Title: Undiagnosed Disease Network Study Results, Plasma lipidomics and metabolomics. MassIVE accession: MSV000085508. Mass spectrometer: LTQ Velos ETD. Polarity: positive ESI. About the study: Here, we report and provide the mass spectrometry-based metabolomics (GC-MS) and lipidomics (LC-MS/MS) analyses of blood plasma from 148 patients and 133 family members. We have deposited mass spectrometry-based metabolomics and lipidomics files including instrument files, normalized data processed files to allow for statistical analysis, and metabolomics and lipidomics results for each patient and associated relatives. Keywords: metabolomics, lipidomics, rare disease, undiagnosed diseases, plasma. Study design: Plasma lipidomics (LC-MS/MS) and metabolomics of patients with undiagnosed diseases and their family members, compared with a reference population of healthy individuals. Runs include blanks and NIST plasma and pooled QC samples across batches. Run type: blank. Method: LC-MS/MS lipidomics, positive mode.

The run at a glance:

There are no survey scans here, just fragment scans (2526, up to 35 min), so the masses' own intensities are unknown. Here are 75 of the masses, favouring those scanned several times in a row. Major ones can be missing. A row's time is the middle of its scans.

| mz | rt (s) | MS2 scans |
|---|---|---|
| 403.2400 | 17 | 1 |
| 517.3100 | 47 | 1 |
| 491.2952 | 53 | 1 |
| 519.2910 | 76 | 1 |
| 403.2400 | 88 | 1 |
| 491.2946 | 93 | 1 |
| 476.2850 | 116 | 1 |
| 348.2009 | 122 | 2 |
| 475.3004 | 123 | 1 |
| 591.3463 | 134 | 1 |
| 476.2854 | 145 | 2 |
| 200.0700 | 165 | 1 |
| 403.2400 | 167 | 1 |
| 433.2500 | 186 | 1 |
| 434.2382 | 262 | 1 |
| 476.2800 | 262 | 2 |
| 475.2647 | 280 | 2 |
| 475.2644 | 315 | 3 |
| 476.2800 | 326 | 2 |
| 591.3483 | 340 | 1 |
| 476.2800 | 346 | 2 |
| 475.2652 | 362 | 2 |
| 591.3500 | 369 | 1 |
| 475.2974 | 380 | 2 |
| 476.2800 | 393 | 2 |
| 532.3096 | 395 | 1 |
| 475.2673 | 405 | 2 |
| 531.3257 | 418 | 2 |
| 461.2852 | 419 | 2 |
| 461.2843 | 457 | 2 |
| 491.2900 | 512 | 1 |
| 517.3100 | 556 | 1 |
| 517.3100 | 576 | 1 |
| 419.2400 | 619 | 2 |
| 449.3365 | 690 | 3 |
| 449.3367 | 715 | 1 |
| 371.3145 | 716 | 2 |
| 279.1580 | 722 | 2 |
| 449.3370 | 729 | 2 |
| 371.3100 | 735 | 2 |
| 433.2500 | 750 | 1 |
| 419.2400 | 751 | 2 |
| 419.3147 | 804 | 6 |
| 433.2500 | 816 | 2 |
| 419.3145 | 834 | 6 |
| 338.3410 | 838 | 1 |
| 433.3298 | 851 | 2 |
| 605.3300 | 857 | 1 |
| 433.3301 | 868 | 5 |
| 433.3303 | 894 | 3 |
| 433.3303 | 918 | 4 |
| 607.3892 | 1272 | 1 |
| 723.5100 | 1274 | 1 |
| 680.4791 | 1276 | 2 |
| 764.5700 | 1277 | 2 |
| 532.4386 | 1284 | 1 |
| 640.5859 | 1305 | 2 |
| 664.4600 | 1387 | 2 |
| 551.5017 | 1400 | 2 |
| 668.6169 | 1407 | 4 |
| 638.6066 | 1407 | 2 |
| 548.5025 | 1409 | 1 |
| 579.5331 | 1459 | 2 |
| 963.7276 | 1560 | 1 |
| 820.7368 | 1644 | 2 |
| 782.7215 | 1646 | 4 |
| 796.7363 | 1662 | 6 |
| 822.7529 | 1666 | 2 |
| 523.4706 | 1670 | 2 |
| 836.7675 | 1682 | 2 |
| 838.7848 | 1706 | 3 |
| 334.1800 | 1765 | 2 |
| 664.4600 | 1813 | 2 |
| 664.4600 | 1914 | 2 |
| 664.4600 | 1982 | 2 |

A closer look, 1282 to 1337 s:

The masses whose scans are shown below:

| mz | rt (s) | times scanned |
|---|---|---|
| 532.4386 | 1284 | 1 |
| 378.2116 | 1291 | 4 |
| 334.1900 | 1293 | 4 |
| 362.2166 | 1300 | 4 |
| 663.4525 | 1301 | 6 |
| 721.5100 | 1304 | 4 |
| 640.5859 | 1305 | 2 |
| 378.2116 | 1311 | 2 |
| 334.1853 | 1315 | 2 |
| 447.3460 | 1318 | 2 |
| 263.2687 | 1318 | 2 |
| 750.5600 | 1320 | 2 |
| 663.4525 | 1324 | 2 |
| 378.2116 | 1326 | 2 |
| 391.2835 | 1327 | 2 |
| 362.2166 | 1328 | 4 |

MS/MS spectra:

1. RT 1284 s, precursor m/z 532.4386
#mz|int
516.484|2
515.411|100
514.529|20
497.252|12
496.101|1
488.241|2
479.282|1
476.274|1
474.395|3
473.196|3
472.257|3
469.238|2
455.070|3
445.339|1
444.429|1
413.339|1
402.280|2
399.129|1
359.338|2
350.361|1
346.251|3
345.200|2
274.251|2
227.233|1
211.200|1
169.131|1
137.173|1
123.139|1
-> Neutral losses: NH3 to 515.411. Candidate ion formulas, none certain: C30H62NO4S+, score 0.30; C33H58NO4+, score 0.29.

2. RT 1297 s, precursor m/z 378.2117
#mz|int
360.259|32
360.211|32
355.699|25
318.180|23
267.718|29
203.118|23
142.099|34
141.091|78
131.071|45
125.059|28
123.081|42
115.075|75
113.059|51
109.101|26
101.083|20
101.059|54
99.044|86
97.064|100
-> Ion formula probably C17H32NO8+. A better scan would help confirm this. (p = 0.78).
Annotated peaks: 97.064 C6H9O+; 99.044 C5H7O2+; 101.059 C5H9O2+; 109.101 C8H13+; 113.059 C6H9O2+; 115.075 C6H11O2+; 123.081 C8H11O+; 125.059 C7H9O2+; 131.071 C6H11O3+; 141.091 C8H13O2+

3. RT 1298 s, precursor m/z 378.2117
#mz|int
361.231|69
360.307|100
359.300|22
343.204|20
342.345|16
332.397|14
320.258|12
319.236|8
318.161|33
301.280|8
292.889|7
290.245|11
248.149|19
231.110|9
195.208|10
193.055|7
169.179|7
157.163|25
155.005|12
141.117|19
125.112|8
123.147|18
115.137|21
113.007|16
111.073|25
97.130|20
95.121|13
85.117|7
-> Ion formula probably C17H32NO8+. A better scan would help confirm this. Some main peaks are unassigned, so the spectrum may be mixed.

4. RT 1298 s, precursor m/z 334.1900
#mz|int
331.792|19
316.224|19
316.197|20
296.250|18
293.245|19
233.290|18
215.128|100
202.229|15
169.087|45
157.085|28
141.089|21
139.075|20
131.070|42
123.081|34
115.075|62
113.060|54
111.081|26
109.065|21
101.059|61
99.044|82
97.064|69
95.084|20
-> By mass alone: 123.081 C8H11O+.

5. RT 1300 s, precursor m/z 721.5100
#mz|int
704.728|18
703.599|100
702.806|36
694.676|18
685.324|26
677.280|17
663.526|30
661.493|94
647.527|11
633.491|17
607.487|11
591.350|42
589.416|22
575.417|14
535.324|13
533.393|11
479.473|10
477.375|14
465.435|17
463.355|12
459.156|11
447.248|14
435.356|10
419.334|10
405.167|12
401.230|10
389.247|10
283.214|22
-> Ion formula probably C38H73O12+. A better scan would help confirm this.

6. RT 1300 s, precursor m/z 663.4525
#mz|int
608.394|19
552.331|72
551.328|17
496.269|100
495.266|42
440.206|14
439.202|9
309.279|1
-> Likely Tris(2,4-di-tert-butylphenyl)phosphate, CC(C)(C)c1ccc(OP(=O)(Oc2ccc(C(C)(C)C)cc2C(C)(C)C)Oc2ccc(C(C)(C)C)cc2C(C)(C)C)c(C(C)(C)C)c1 (C42H63O4P, [M+H]+). (p = 0.82). Likely class: Organic phosphoric acids and derivatives.
Chance of each structure for C42H63O4P [M+H]+: Tris(2,4-di-tert-butylphenyl)phosphate, CC(C)(C)c1ccc(OP(=O)(Oc2ccc(C(C)(C)C)cc2C(C)(C)C)Oc2ccc(C(C)(C)C)cc2C(C)(C)C)c(C(C)(C)C)c1 82%; other 18%
Annotated peaks: 439.202 C26H32O4P+; 495.266 C30H40O4P+; 551.328 C34H48O4P+; 552.331 C34H49O4P+•; 608.394 C38H57O4P+•

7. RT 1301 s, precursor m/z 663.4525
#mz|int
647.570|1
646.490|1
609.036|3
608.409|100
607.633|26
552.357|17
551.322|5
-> Likely Tris(2,4-di-tert-butylphenyl)phosphate, CC(C)(C)c1ccc(OP(=O)(Oc2ccc(C(C)(C)C)cc2C(C)(C)C)Oc2ccc(C(C)(C)C)cc2C(C)(C)C)c(C(C)(C)C)c1 (C42H63O4P, [M+H]+). (p = 0.78). Likely class: Organic phosphoric acids and derivatives. A better scan would help confirm this.
Chance of each structure for C42H63O4P [M+H]+: Tris(2,4-di-tert-butylphenyl)phosphate, CC(C)(C)c1ccc(OP(=O)(Oc2ccc(C(C)(C)C)cc2C(C)(C)C)Oc2ccc(C(C)(C)C)cc2C(C)(C)C)c(C(C)(C)C)c1 78%; other 22%

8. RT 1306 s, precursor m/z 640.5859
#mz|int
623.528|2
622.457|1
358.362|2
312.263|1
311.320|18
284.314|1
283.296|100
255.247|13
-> The ion is C39H78NO5+. A better scan would help confirm this. Some main peaks are unassigned, so the spectrum may be mixed.

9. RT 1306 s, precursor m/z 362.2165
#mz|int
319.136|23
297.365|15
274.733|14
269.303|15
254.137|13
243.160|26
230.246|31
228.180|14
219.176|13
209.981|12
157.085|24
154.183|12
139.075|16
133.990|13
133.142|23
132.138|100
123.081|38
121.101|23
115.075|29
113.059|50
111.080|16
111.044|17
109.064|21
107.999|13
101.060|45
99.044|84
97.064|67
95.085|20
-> The ion is C17H32NO7+. A better scan would help confirm this. (p = 0.95).
Annotated peaks: 95.085 C7H11+; 97.064 C6H9O+; 99.044 C5H7O2+; 101.060 C5H9O2+; 109.064 C7H9O+; 111.044 C6H7O2+; 111.080 C7H11O+; 113.059 C6H9O2+; 115.075 C6H11O2+; 121.101 C9H13+; 123.081 C8H11O+; 139.075 C8H11O2+; 157.085 C8H13O3+; 219.176 C15H23O+; 230.246 C14H32NO+; 243.160 C13H23O4+

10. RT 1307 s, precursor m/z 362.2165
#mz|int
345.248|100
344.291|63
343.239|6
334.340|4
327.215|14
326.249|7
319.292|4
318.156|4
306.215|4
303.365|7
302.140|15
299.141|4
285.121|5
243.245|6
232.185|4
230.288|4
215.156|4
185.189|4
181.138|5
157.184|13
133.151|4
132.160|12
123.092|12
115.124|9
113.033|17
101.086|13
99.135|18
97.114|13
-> The ion is C17H32NO7+. A better scan would help confirm this. Some main peaks are unassigned, so the spectrum may be mixed.

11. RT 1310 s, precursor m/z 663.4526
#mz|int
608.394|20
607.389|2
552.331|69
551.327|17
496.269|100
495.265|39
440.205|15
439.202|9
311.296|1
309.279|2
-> Likely Tris(2,4-di-tert-butylphenyl)phosphate, CC(C)(C)c1ccc(OP(=O)(Oc2ccc(C(C)(C)C)cc2C(C)(C)C)Oc2ccc(C(C)(C)C)cc2C(C)(C)C)c(C(C)(C)C)c1 (C42H63O4P, [M+H]+). (p = 0.82). Likely class: Organic phosphoric acids and derivatives.
Chance of each structure for C42H63O4P [M+H]+: Tris(2,4-di-tert-butylphenyl)phosphate, CC(C)(C)c1ccc(OP(=O)(Oc2ccc(C(C)(C)C)cc2C(C)(C)C)Oc2ccc(C(C)(C)C)cc2C(C)(C)C)c(C(C)(C)C)c1 82%; other 18%
Annotated peaks: 439.202 C26H32O4P+; 495.265 C30H40O4P+; 551.327 C34H48O4P+; 552.331 C34H49O4P+•; 608.394 C38H57O4P+•

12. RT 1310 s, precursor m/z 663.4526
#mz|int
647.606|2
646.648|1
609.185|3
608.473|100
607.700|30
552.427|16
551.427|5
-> The ion is C42H64O4P+. A better scan would help confirm this. Some main peaks are unassigned, so the spectrum may be mixed.

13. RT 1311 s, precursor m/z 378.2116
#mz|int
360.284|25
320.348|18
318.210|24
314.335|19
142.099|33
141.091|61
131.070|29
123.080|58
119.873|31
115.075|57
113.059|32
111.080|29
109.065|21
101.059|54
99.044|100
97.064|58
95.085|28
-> Ion formula probably C17H32NO8+. A better scan would help confirm this. (p = 0.76).
Annotated peaks: 95.085 C7H11+; 97.064 C6H9O+; 99.044 C5H7O2+; 101.059 C5H9O2+; 109.065 C7H9O+; 111.080 C7H11O+; 113.059 C6H9O2+; 115.075 C6H11O2+; 123.080 C8H11O+; 131.070 C6H11O3+; 141.091 C8H13O2+

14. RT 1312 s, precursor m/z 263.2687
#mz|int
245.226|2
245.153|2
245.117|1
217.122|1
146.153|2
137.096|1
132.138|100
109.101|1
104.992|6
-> Ion formula probably C14H35N2O2+. (p = 0.74).
Annotated peaks: 132.138 C7H18NO+

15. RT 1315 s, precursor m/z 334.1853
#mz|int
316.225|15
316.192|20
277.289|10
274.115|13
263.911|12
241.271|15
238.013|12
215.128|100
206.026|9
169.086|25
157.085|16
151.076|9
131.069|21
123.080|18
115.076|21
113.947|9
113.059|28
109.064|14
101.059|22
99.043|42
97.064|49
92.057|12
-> Ion formula probably C15H28NO7+. This spectrum alone may not be enough to confirm it. (p = 0.80).
Annotated peaks: 97.064 C6H9O+; 99.043 C5H7O2+; 101.059 C5H9O2+; 109.064 C7H9O+; 113.059 C6H9O2+; 115.076 C6H11O2+; 123.080 C8H11O+; 131.069 C6H11O3+; 151.076 C9H11O2+; 157.085 C8H13O3+; 169.086 C9H13O3+; 215.128 C11H19O4+

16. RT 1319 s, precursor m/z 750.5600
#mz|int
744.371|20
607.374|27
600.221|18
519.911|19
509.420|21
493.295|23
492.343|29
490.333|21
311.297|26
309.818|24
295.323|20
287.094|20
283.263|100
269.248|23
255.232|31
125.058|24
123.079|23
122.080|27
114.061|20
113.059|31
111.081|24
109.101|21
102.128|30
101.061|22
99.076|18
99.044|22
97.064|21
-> By mass alone: 122.080 C4H12NO3+, 109.101 C8H13+, 102.128 C6H16N+, 101.061 C5H9O2+.

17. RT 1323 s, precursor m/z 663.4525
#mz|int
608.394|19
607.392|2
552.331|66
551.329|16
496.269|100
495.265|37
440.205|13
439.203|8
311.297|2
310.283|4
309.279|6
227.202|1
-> Likely Tris(2,4-di-tert-butylphenyl)phosphate, CC(C)(C)c1ccc(OP(=O)(Oc2ccc(C(C)(C)C)cc2C(C)(C)C)Oc2ccc(C(C)(C)C)cc2C(C)(C)C)c(C(C)(C)C)c1 (C42H63O4P, [M+H]+).

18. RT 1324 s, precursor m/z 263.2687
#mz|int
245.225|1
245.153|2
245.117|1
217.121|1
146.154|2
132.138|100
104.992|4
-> Ion formula probably C14H35N2O2+. (p = 0.74).
Annotated peaks: 132.138 C7H18NO+

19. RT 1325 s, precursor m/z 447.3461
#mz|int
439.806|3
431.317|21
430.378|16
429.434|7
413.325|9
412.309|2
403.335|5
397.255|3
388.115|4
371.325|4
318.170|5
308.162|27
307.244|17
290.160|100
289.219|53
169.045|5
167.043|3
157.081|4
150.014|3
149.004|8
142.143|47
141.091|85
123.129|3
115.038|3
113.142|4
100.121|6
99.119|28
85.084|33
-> Ion formula probably C28H47O4+. Some main peaks are unassigned, so the spectrum may be mixed.

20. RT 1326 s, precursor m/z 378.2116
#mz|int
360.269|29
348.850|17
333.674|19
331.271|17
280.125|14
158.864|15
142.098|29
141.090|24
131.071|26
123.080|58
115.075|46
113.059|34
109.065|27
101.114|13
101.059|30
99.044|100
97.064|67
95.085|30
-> Ion formula probably C17H32NO8+. A better scan would help confirm this. (p = 0.70).
Annotated peaks: 95.085 C7H11+; 97.064 C6H9O+; 99.044 C5H7O2+; 101.059 C5H9O2+; 109.065 C7H9O+; 113.059 C6H9O2+; 115.075 C6H11O2+; 123.080 C8H11O+; 141.090 C8H13O2+

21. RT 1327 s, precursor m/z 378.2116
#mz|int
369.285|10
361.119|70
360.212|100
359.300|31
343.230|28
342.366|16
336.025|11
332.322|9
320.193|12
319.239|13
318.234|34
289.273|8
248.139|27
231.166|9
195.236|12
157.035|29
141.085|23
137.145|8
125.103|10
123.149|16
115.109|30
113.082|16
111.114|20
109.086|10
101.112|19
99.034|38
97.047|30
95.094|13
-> Ion formula probably C17H32NO8+. A better scan would help confirm this. Some main peaks are unassigned, so the spectrum may be mixed.

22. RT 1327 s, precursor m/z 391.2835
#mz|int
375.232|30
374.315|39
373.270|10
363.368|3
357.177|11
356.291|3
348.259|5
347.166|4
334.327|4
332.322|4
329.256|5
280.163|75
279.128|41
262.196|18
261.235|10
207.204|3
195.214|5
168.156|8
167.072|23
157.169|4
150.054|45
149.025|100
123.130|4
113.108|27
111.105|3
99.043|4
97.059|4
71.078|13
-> Ion formula probably C24H39O4+. Some main peaks are unassigned, so the spectrum may be mixed.

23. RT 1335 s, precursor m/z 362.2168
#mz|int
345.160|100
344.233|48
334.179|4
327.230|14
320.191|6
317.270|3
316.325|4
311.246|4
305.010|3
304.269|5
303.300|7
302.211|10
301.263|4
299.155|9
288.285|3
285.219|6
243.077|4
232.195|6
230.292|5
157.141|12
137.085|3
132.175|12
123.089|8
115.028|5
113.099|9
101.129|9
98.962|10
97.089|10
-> The ion is C17H32NO7+. A better scan would help confirm this. Some main peaks are unassigned, so the spectrum may be mixed.

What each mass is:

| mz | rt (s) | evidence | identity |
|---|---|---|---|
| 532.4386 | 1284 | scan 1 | unlabelled |
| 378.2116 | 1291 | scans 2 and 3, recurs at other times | tentatively C17H32NO8+ (perhaps background, or a peak's tail) |
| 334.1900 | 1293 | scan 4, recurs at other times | unlabelled (perhaps background, or a peak's tail) |
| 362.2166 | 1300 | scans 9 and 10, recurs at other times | probably C17H32NO7+ (perhaps background, or a peak's tail) |
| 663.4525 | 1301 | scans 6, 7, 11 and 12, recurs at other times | likely Tris(2,4-di-tert-butylphenyl)phosphate, C42H63O4P [M+H]+, usually a lab contaminant (perhaps background, or a peak's tail) |
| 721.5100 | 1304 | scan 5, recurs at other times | tentatively C38H73O12+ (perhaps background, or a peak's tail) |
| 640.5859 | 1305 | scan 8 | probably C39H78NO5+ (the spectrum may be mixed) |
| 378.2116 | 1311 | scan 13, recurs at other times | tentatively C17H32NO8+ (perhaps background, or a peak's tail) |
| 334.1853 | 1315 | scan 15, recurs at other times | tentatively C15H28NO7+ (perhaps background, or a peak's tail) |
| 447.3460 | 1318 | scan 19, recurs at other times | tentatively C28H47O4+ (the spectrum may be mixed) (perhaps background, or a peak's tail) |
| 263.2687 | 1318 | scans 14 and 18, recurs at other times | tentatively C14H35N2O2+ (perhaps background, or a peak's tail) |
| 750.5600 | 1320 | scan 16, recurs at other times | unlabelled (perhaps background, or a peak's tail) |
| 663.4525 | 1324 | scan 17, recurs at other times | likely Tris(2,4-di-tert-butylphenyl)phosphate, C42H63O4P [M+H]+, usually a lab contaminant (perhaps background, or a peak's tail) |
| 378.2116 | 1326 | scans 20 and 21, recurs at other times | tentatively C17H32NO8+ (perhaps background, or a peak's tail) |
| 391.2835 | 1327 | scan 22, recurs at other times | tentatively C24H39O4+ (the spectrum may be mixed) (perhaps background, or a peak's tail) |
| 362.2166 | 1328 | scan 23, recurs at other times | probably C17H32NO7+ (the spectrum may be mixed) (perhaps background, or a peak's tail) |